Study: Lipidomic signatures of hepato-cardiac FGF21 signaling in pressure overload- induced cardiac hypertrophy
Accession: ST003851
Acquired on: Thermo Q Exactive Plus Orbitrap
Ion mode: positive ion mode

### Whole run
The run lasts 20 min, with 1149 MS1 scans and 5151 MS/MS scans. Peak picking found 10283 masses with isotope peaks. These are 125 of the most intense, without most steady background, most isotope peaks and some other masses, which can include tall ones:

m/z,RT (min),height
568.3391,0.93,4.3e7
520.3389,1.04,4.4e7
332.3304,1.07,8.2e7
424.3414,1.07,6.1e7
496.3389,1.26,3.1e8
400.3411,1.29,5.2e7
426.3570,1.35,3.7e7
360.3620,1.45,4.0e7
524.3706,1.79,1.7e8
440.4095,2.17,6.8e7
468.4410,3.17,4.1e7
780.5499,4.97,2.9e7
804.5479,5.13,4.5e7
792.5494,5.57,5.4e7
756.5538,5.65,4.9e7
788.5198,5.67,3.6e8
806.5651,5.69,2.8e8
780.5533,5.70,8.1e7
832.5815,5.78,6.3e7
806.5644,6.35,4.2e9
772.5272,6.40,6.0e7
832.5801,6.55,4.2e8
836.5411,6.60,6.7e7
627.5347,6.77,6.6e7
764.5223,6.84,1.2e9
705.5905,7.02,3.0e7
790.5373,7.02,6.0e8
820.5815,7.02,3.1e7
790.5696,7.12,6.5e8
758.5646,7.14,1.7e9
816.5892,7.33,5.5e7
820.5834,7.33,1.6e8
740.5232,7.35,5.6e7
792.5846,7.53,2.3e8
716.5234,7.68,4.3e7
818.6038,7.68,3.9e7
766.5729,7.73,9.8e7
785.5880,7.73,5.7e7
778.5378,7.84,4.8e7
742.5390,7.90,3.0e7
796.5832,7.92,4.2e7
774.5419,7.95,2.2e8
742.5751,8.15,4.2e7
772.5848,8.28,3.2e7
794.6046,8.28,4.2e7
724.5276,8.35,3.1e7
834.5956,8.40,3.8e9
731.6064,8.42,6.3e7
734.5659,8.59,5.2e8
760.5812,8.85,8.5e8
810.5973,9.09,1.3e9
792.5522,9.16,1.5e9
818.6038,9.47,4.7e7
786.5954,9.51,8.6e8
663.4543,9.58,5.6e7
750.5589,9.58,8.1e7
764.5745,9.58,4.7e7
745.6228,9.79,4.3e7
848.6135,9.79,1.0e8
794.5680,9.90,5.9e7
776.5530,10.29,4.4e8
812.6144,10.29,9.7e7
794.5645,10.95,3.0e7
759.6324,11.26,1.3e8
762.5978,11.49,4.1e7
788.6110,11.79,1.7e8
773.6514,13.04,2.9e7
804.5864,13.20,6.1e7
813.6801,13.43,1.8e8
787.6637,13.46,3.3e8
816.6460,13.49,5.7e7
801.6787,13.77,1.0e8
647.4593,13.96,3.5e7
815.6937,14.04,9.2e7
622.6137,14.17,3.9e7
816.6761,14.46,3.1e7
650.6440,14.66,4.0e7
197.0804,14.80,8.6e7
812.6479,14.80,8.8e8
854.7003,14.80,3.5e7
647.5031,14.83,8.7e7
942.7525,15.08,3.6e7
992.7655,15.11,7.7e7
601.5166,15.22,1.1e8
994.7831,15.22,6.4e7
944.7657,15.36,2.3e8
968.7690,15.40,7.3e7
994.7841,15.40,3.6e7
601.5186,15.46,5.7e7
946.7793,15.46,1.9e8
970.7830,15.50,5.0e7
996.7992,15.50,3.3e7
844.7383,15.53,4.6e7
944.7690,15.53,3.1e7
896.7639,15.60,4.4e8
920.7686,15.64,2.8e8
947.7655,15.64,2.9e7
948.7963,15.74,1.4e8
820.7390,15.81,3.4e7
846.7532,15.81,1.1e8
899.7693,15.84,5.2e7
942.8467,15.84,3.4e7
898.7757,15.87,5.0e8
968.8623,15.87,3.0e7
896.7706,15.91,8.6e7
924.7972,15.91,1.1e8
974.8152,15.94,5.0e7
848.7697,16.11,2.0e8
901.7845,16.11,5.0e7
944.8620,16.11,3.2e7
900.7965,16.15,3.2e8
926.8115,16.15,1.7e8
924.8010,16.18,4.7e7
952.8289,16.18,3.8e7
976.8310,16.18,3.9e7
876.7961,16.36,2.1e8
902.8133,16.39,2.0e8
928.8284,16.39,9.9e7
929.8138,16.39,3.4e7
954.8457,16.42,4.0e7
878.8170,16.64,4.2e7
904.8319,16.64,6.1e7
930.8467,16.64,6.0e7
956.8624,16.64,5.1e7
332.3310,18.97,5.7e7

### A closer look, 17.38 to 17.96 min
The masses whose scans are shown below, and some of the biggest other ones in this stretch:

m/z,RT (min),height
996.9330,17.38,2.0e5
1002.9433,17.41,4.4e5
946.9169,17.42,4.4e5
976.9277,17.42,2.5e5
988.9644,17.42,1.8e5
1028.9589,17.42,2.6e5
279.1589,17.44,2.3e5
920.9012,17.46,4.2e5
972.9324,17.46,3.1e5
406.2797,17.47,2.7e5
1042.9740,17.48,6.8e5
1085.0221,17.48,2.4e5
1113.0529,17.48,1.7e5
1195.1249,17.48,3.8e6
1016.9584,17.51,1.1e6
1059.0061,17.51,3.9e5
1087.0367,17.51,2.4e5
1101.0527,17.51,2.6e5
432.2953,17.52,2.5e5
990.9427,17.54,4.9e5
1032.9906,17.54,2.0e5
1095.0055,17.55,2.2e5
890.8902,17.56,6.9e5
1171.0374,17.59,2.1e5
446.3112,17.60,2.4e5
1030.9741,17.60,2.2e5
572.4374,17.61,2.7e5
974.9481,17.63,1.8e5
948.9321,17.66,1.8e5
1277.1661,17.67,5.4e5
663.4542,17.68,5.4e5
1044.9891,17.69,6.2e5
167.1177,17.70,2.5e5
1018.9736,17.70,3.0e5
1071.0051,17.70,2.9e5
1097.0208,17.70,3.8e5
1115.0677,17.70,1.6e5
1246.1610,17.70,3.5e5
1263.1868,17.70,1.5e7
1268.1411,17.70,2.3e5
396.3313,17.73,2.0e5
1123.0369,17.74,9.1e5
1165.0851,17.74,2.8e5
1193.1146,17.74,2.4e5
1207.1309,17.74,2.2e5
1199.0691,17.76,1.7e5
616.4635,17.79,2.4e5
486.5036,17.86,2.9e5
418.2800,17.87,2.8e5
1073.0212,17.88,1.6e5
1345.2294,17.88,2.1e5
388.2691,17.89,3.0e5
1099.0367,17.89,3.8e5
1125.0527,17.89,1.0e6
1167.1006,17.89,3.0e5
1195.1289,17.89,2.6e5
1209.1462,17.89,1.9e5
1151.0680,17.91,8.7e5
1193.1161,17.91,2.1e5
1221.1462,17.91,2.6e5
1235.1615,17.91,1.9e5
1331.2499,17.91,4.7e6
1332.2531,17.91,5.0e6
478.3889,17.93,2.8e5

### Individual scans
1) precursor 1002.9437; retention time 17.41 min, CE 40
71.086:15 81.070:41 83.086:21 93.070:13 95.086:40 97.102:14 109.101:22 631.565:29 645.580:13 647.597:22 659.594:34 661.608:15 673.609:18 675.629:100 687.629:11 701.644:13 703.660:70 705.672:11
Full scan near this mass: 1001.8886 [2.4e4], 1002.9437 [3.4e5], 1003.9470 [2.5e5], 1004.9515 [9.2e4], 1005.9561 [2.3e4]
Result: triacylglycerol; TG 61:2; C64H120O6; [M+NH4]+.
Fragment ions:
- 71.086 = C5H11+
- 81.070 = C6H9+
- 83.086 = C6H11+
- 93.070 = C7H9+
- 95.086 = C7H11+
- 97.102 = C7H13+
- 109.101 = C8H13+
- 631.565 = C41H75O4+
- 645.580 = C42H77O4+
- 647.597 = C42H79O4+
- 675.629 = C44H83O4+
- 687.629 = C45H83O4+
- 701.644 = C46H85O4+
- 703.660 = C46H87O4+

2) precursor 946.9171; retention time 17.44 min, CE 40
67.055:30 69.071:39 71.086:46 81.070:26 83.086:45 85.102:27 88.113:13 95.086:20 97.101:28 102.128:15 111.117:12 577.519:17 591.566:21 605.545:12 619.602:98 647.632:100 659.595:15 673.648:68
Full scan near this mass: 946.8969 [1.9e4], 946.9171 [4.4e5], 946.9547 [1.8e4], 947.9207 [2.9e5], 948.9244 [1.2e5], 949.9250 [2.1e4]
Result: Ion formula probably C61H120NO5+.
Fragment ions:
- 67.055 = C5H7+
- 69.071 = C5H9+
- 71.086 = C5H11+
- 81.070 = C6H9+
- 83.086 = C6H11+
- 85.102 = C6H13+
- 95.086 = C7H11+
- 97.101 = C7H13+
- 111.117 = C8H15+
- 577.519 = C37H69O4+
- 619.602 = C41H79O3+
- 647.632 = C43H83O3+
- 673.648 = C45H85O3+

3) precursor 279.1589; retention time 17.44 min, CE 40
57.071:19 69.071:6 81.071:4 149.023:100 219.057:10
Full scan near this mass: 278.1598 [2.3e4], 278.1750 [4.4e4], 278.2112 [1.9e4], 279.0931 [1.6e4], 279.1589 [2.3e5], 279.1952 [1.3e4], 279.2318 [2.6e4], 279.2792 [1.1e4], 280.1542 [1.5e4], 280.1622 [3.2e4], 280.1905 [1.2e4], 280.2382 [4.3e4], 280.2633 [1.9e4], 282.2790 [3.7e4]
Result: Likely Dibutyl phthalate, CCCCOC(=O)c1ccccc1C(=O)OCCCC or a close isomer (C16H22O4, [M+H]+). Class: Benzene and substituted derivatives.
Fragment ions:
- 57.071 = C4H9+
- 69.071 = C5H9+
- 81.071 = C6H9+ (C10H14O4 lost)
- 149.023 = C8H5O3+ (C8H18O lost)

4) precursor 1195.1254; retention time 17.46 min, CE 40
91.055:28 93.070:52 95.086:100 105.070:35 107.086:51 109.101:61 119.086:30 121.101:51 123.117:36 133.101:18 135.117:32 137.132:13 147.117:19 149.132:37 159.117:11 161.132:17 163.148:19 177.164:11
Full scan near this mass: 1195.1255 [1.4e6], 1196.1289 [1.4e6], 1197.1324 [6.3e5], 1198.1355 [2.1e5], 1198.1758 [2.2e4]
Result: Fragments with one fitting formula: 163.148 C12H19+, 161.132 C12H17+, 159.117 C12H15+, 149.132 C11H17+, 147.117 C11H15+, 137.132 C10H17+, 135.117 C10H15+, 133.101 C10H13+, 123.117 C9H15+, 121.101 C9H13+, 119.086 C9H11+, 109.101 C8H13+, 107.086 C8H11+, 105.070 C8H9+, 95.086 C7H11+, 93.070 C7H9+, 91.055 C7H7+. Possible markers: 91.055 (benzyl or tropylium). Formula: undetermined. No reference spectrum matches.

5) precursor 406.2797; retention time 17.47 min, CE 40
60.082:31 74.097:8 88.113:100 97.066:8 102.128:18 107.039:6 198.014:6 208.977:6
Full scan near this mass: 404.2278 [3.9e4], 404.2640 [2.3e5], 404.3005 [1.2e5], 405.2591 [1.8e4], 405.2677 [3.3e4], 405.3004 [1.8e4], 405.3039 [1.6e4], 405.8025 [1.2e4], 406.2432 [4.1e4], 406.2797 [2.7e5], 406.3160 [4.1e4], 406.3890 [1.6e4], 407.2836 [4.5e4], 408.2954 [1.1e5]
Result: Fragments with one fitting formula: 102.128 C6H16N+, 97.066 C6H9O+, 88.113 C5H14N+, 74.097 C4H12N+, 60.082 C3H10N+. Formula candidates: C20H40NO7+, score 0.86. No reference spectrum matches.

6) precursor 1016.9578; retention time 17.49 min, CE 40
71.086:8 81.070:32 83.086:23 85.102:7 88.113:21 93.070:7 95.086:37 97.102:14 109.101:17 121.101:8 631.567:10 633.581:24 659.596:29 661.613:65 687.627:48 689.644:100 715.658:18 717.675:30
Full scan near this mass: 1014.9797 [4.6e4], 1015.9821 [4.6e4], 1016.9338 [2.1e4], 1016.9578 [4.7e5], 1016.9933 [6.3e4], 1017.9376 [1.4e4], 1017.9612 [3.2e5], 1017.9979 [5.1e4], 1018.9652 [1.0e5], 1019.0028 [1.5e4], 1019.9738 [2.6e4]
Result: The ion is C65H126NO6+. Class: Glycerolipids.
Fragment ions:
- 71.086 = C5H11+
- 81.070 = C6H9+
- 83.086 = C6H11+
- 85.102 = C6H13+
- 93.070 = C7H9+
- 95.086 = C7H11+
- 97.102 = C7H13+
- 109.101 = C8H13+
- 121.101 = C9H13+
- 631.567 = C41H75O4+
- 633.581 = C41H77O4+
- 659.596 = C43H79O4+
- 661.613 = C43H81O4+
- 687.627 = C45H83O4+
- 689.644 = C45H85O4+
- 715.658 = C47H87O4+
- 717.675 = C47H89O4+

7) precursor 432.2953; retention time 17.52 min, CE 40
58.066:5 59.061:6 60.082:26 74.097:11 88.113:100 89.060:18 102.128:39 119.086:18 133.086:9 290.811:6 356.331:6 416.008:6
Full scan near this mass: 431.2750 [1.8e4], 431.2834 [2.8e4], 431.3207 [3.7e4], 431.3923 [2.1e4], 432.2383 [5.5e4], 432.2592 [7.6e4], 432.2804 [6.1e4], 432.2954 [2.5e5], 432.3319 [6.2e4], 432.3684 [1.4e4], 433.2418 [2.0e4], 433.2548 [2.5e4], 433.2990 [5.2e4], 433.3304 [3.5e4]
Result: Formula candidates: C22H42NO7+, score 0.81. Assuming C22H42NO7+: peaks explained: 133.086 C6H13O3+, 119.086 C9H11+, 102.128 C6H16N+, 89.060 C4H9O2+, 88.113 C5H14N+, 74.097 C4H12N+, 60.082 C3H10N+, 58.066 C3H8N+. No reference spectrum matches. The spectrum may be mixed.

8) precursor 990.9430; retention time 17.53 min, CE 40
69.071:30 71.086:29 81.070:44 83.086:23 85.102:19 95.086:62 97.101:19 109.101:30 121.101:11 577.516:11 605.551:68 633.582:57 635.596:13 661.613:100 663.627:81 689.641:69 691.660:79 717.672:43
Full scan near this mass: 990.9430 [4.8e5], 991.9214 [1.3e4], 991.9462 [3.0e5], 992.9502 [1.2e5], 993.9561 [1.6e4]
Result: Level 3: TG 60:1 | C63H120O6 | [M+NH4]+.
Fragment ions:
- 69.071 = C5H9+
- 71.086 = C5H11+
- 81.070 = C6H9+
- 83.086 = C6H11+
- 85.102 = C6H13+
- 95.086 = C7H11+
- 97.101 = C7H13+
- 109.101 = C8H13+
- 121.101 = C9H13+
- 605.551 = C39H73O4+
- 633.582 = C41H77O4+
- 635.596 = C41H79O4+
- 661.613 = C43H81O4+
- 663.627 = C43H83O4+
- 691.660 = C45H87O4+

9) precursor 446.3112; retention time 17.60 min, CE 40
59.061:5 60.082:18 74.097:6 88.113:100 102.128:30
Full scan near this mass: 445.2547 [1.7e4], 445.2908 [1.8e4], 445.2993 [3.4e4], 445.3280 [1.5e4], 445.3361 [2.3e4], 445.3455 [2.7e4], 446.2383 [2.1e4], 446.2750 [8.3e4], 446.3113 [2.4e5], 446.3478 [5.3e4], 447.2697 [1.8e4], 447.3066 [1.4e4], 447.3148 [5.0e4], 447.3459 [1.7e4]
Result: Formula candidates: C23H44NO7+, score 0.72; C24H40N5O3+, score 0.09. Assuming C23H44NO7+: peaks explained: 102.128 C6H16N+, 88.113 C5H14N+, 74.097 C4H12N+, 60.082 C3H10N+. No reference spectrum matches.

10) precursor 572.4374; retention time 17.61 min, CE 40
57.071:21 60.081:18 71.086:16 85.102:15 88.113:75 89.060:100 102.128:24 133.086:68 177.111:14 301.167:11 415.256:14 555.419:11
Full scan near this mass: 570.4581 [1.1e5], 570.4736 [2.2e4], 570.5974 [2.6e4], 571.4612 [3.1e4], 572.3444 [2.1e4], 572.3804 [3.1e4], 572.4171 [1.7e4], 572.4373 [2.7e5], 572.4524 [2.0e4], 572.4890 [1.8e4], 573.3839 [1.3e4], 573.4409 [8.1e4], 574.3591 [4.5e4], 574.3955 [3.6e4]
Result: The ion is C28H62NO10+. Class: Organooxygen compounds. This scan alone may not settle the call.
Fragment ions:
- 57.071 = C4H9+
- 71.086 = C5H11+
- 85.102 = C6H13+
- 89.060 = C4H9O2+
- 133.086 = C6H13O3+
- 301.167 = C15H25O6+
- 415.256 = C18H39O10+ (C10H23N lost)

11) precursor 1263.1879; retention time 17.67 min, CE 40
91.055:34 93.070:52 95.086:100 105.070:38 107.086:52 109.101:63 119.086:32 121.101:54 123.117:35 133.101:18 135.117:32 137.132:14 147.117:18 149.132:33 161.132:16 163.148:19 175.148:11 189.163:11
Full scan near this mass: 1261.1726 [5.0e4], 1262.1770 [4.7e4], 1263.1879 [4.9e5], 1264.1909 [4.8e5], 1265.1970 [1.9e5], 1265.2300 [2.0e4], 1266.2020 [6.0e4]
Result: Fragments with one fitting formula: 163.148 C12H19+, 161.132 C12H17+, 149.132 C11H17+, 147.117 C11H15+, 137.132 C10H17+, 135.117 C10H15+, 133.101 C10H13+, 123.117 C9H15+, 121.101 C9H13+, 119.086 C9H11+, 109.101 C8H13+, 107.086 C8H11+, 105.070 C8H9+, 95.086 C7H11+, 93.070 C7H9+, 91.055 C7H7+. Possible markers: 91.055 (benzyl or tropylium). Formula: undetermined. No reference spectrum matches.

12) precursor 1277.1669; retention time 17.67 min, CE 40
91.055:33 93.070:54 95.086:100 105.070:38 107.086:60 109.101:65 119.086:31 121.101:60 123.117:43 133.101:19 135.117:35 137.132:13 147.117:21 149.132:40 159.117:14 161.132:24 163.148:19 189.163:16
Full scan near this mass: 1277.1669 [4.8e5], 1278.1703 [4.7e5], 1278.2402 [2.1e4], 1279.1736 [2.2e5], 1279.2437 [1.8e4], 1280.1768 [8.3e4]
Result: Fragments with one fitting formula: 163.148 C12H19+, 161.132 C12H17+, 159.117 C12H15+, 149.132 C11H17+, 147.117 C11H15+, 137.132 C10H17+, 135.117 C10H15+, 133.101 C10H13+, 123.117 C9H15+, 121.101 C9H13+, 119.086 C9H11+, 109.101 C8H13+, 107.086 C8H11+, 105.070 C8H9+, 95.086 C7H11+, 93.070 C7H9+, 91.055 C7H7+. Possible markers: 91.055 (benzyl or tropylium). Formula: undetermined. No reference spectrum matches.

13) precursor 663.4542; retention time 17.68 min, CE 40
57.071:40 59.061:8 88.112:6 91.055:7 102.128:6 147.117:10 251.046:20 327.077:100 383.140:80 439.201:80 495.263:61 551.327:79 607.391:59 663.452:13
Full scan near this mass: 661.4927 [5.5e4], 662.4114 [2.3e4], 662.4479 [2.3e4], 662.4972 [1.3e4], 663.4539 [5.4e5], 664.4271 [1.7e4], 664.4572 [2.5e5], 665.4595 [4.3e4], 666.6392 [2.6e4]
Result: Mass differences fit C4H8 to 607.391. Fragments with one fitting formula: 147.117 C11H15+, 102.128 C6H16N+, 91.055 C7H7+, 88.112 C5H14N+, 59.061 C2H7N2+, 57.071 C4H9+. Formula: undetermined. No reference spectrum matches.

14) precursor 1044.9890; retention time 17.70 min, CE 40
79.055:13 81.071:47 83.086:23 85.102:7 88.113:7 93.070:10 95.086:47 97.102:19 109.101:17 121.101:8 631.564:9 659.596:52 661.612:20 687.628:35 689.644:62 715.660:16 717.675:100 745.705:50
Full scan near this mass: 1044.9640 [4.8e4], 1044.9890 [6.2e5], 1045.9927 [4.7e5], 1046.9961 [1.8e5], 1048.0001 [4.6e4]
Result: Ion formula probably C67H130NO6+.
Fragment ions:
- 79.055 = C6H7+
- 81.071 = C6H9+
- 83.086 = C6H11+
- 85.102 = C6H13+
- 93.070 = C7H9+
- 95.086 = C7H11+
- 97.102 = C7H13+
- 109.101 = C8H13+
- 121.101 = C9H13+
- 631.564 = C41H75O4+
- 659.596 = C43H79O4+
- 661.612 = C43H81O4+
- 687.628 = C45H83O4+
- 689.644 = C45H85O4+
- 715.660 = C47H87O4+
- 717.675 = C47H89O4+
- 745.705 = C49H93O4+

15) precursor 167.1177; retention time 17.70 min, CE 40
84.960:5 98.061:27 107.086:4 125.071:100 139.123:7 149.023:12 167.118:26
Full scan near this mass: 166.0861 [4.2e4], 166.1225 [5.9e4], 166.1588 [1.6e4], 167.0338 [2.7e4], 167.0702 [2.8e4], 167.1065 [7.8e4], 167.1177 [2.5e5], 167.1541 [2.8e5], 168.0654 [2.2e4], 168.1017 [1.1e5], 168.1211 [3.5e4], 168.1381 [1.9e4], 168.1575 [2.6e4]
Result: The ion is C9H15N2O+.
Fragment ions:
- 98.061 = C5H8NO+ (C4H7N lost)
- 107.086 = C8H11+ (CH4N2O lost)
- 125.071 = C6H9N2O+ (C3H6 lost)
- 139.123 = C8H15N2+ (CO lost)
- 167.118 = C9H15N2O+ precursor

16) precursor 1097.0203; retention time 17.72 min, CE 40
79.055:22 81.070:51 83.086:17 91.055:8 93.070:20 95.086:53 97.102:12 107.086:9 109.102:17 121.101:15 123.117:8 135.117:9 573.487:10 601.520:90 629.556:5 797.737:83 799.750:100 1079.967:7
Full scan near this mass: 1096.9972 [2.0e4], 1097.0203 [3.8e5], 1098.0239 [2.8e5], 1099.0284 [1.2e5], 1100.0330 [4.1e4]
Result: The ion is C71H134NO6+. Class: Glycerolipids.
Fragment ions:
- 79.055 = C6H7+
- 81.070 = C6H9+
- 83.086 = C6H11+
- 91.055 = C7H7+
- 93.070 = C7H9+
- 95.086 = C7H11+
- 97.102 = C7H13+
- 107.086 = C8H11+
- 109.102 = C8H13+
- 121.101 = C9H13+
- 123.117 = C9H15+
- 135.117 = C10H15+
- 629.556 = C41H73O4+
- 797.737 = C53H97O4+

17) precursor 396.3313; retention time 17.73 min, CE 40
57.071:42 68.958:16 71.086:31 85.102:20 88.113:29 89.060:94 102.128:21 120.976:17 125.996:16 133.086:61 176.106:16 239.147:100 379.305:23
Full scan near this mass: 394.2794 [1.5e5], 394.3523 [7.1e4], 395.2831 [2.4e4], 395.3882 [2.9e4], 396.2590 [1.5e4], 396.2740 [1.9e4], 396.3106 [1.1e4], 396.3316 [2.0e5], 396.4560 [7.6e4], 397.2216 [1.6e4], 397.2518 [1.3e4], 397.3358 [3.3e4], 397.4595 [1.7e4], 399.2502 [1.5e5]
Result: The ion is C20H46NO6+. Class: Organooxygen compounds.
Fragment ions:
- 57.071 = C4H9+
- 71.086 = C5H11+
- 85.102 = C6H13+
- 89.060 = C4H9O2+
- 133.086 = C6H13O3+
- 379.305 = C20H43O6+ (NH3 lost)

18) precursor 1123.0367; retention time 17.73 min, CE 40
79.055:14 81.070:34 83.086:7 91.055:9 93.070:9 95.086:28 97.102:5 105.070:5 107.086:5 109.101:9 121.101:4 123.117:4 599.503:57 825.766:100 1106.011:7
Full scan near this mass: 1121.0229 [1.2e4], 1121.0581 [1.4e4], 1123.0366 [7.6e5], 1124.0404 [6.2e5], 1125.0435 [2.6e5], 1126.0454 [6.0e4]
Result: The ion is C73H136NO6+.

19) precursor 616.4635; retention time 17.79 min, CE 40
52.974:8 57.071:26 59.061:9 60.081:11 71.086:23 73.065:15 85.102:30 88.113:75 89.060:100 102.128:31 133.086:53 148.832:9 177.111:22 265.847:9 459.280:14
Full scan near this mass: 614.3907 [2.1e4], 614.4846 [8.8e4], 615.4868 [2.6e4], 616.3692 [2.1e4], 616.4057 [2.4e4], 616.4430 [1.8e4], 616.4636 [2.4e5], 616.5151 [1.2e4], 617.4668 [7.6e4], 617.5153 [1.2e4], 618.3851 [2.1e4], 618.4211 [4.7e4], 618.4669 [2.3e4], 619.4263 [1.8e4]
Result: Ion formula probably C30H66NO11+.
Fragment ions:
- 57.071 = C4H9+
- 71.086 = C5H11+
- 73.065 = C4H9O+
- 85.102 = C6H13+
- 89.060 = C4H9O2+
- 133.086 = C6H13O3+
- 459.280 = C20H43O11+ (C10H23N lost)

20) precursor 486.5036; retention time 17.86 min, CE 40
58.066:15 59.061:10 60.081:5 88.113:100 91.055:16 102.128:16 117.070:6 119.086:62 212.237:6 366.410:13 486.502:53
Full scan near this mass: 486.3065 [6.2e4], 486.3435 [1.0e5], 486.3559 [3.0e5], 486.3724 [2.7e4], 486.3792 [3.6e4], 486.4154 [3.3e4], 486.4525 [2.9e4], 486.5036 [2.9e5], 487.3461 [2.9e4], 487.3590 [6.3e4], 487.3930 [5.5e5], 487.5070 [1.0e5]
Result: Formula candidates: C34H64N+, score 0.90. Assuming C34H64N+: assigned product ions: 366.410 C25H52N+, 212.237 C14H30N+, 119.086 C9H11+, 117.070 C9H9+, 102.128 C6H16N+, 91.055 C7H7+, 88.113 C5H14N+, 60.081 C3H10N+, 58.066 C3H8N+. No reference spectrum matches. The spectrum may be mixed.

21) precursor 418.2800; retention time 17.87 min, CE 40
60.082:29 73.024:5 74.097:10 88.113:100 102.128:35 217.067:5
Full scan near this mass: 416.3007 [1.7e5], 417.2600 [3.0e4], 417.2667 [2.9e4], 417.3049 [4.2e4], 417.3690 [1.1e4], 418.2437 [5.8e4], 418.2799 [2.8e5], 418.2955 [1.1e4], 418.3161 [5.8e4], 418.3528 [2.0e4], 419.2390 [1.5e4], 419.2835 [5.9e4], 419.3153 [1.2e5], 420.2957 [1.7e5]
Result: Ion formula probably C21H40NO7+.
Fragment ions:
- 60.082 = C3H10N+
- 74.097 = C4H12N+
- 88.113 = C5H14N+
- 102.128 = C6H16N+

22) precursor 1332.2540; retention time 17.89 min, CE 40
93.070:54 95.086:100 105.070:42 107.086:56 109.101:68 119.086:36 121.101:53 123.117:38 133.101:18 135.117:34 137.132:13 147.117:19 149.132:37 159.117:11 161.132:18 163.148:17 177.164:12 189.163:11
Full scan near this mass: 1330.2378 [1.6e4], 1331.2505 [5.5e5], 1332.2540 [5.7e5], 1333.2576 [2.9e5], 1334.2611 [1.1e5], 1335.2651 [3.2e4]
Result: Fragments with one fitting formula: 163.148 C12H19+, 161.132 C12H17+, 159.117 C12H15+, 149.132 C11H17+, 147.117 C11H15+, 137.132 C10H17+, 135.117 C10H15+, 133.101 C10H13+, 123.117 C9H15+, 121.101 C9H13+, 119.086 C9H11+, 109.101 C8H13+, 107.086 C8H11+, 105.070 C8H9+, 95.086 C7H11+, 93.070 C7H9+. Formula: undetermined. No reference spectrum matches.

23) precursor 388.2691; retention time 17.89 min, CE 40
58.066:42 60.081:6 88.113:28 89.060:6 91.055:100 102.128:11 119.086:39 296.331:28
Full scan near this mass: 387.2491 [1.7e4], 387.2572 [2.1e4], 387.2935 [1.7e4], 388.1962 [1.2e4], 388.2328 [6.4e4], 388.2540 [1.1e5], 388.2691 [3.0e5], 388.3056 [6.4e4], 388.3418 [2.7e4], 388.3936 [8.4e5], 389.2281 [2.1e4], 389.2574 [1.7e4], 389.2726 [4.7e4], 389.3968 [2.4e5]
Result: Formula candidates: C20H38NO6+, score 0.86. Assuming C20H38NO6+: assigned ions: 119.086 C9H11+, 102.128 C6H16N+, 91.055 C7H7+, 89.060 C4H9O2+, 88.113 C5H14N+, 60.081 C3H10N+, 58.066 C3H8N+. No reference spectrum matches. The spectrum may be mixed.

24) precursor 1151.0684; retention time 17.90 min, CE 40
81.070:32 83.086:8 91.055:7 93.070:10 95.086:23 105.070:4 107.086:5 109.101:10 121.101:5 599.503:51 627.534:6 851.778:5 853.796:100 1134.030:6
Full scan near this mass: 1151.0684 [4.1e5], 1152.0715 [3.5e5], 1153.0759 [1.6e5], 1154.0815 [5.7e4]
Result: Ion formula probably C75H140NO6+.

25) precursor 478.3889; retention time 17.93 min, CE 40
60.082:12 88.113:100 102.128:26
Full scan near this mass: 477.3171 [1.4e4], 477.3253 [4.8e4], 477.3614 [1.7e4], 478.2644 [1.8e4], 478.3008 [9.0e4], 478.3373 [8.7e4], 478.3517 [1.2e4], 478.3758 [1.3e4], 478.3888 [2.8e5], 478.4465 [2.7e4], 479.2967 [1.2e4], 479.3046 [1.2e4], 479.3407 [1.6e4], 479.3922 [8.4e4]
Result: Ion formula probably C29H52NO4+. Class: Steroids and steroid derivatives. The spectrum may be mixed.
Fragment ions:
- 60.082 = C3H10N+
- 88.113 = C5H14N+
- 102.128 = C6H16N+

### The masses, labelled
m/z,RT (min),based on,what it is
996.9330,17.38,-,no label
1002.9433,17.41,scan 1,"TG 61:2, C64H120O6 [M+NH4]+"
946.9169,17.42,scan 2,tentatively C61H120NO5+
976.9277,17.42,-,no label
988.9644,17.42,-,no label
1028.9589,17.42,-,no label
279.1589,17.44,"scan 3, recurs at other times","likely Dibutyl phthalate or an isomer, C16H22O4 [M+H]+, usually a lab contaminant (perhaps background, or a peak's tail)"
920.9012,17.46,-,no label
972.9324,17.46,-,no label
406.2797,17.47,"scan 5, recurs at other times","no label (perhaps background, or a peak's tail)"
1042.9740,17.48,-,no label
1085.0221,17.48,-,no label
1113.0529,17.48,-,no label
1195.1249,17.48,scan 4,no label
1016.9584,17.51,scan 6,C65H126NO6+
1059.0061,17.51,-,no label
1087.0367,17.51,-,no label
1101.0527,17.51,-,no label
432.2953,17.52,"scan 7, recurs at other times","no label (perhaps background, or a peak's tail)"
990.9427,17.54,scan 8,"TG 60:1, C63H120O6 [M+NH4]+"
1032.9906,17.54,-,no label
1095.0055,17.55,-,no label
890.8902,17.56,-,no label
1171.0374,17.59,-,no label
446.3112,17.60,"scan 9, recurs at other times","no label (perhaps background, or a peak's tail)"
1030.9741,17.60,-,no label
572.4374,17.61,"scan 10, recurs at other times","probably C28H62NO10+ (perhaps background, or a peak's tail)"
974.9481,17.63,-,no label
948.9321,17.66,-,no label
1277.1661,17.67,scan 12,no label
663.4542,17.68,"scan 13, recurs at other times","no label (perhaps background, or a peak's tail)"
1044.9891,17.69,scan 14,tentatively C67H130NO6+
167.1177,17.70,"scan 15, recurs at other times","C9H15N2O+ (perhaps background, or a peak's tail)"
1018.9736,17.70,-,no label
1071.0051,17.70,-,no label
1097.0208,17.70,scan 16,C71H134NO6+
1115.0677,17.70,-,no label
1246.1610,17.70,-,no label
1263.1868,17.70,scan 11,no label
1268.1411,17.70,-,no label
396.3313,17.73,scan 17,C20H46NO6+
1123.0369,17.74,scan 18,probably C73H136NO6+
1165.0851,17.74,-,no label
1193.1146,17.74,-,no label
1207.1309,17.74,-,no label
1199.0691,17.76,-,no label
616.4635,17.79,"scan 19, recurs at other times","tentatively C30H66NO11+ (perhaps background, or a peak's tail)"
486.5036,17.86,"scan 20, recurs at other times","no label (perhaps background, or a peak's tail)"
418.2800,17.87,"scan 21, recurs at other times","tentatively C21H40NO7+ (perhaps background, or a peak's tail)"
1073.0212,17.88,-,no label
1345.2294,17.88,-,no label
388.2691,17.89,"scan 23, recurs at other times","no label (perhaps background, or a peak's tail)"
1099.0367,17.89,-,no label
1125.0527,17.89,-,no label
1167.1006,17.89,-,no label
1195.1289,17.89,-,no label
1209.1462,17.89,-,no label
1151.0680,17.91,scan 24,tentatively C75H140NO6+
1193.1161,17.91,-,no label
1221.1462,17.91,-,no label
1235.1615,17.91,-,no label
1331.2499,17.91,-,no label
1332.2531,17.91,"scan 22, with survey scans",probably an isotope peak of 1331.2499
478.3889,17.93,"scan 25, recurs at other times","tentatively C29H52NO4+ (the spectrum may be mixed) (perhaps background, or a peak's tail)"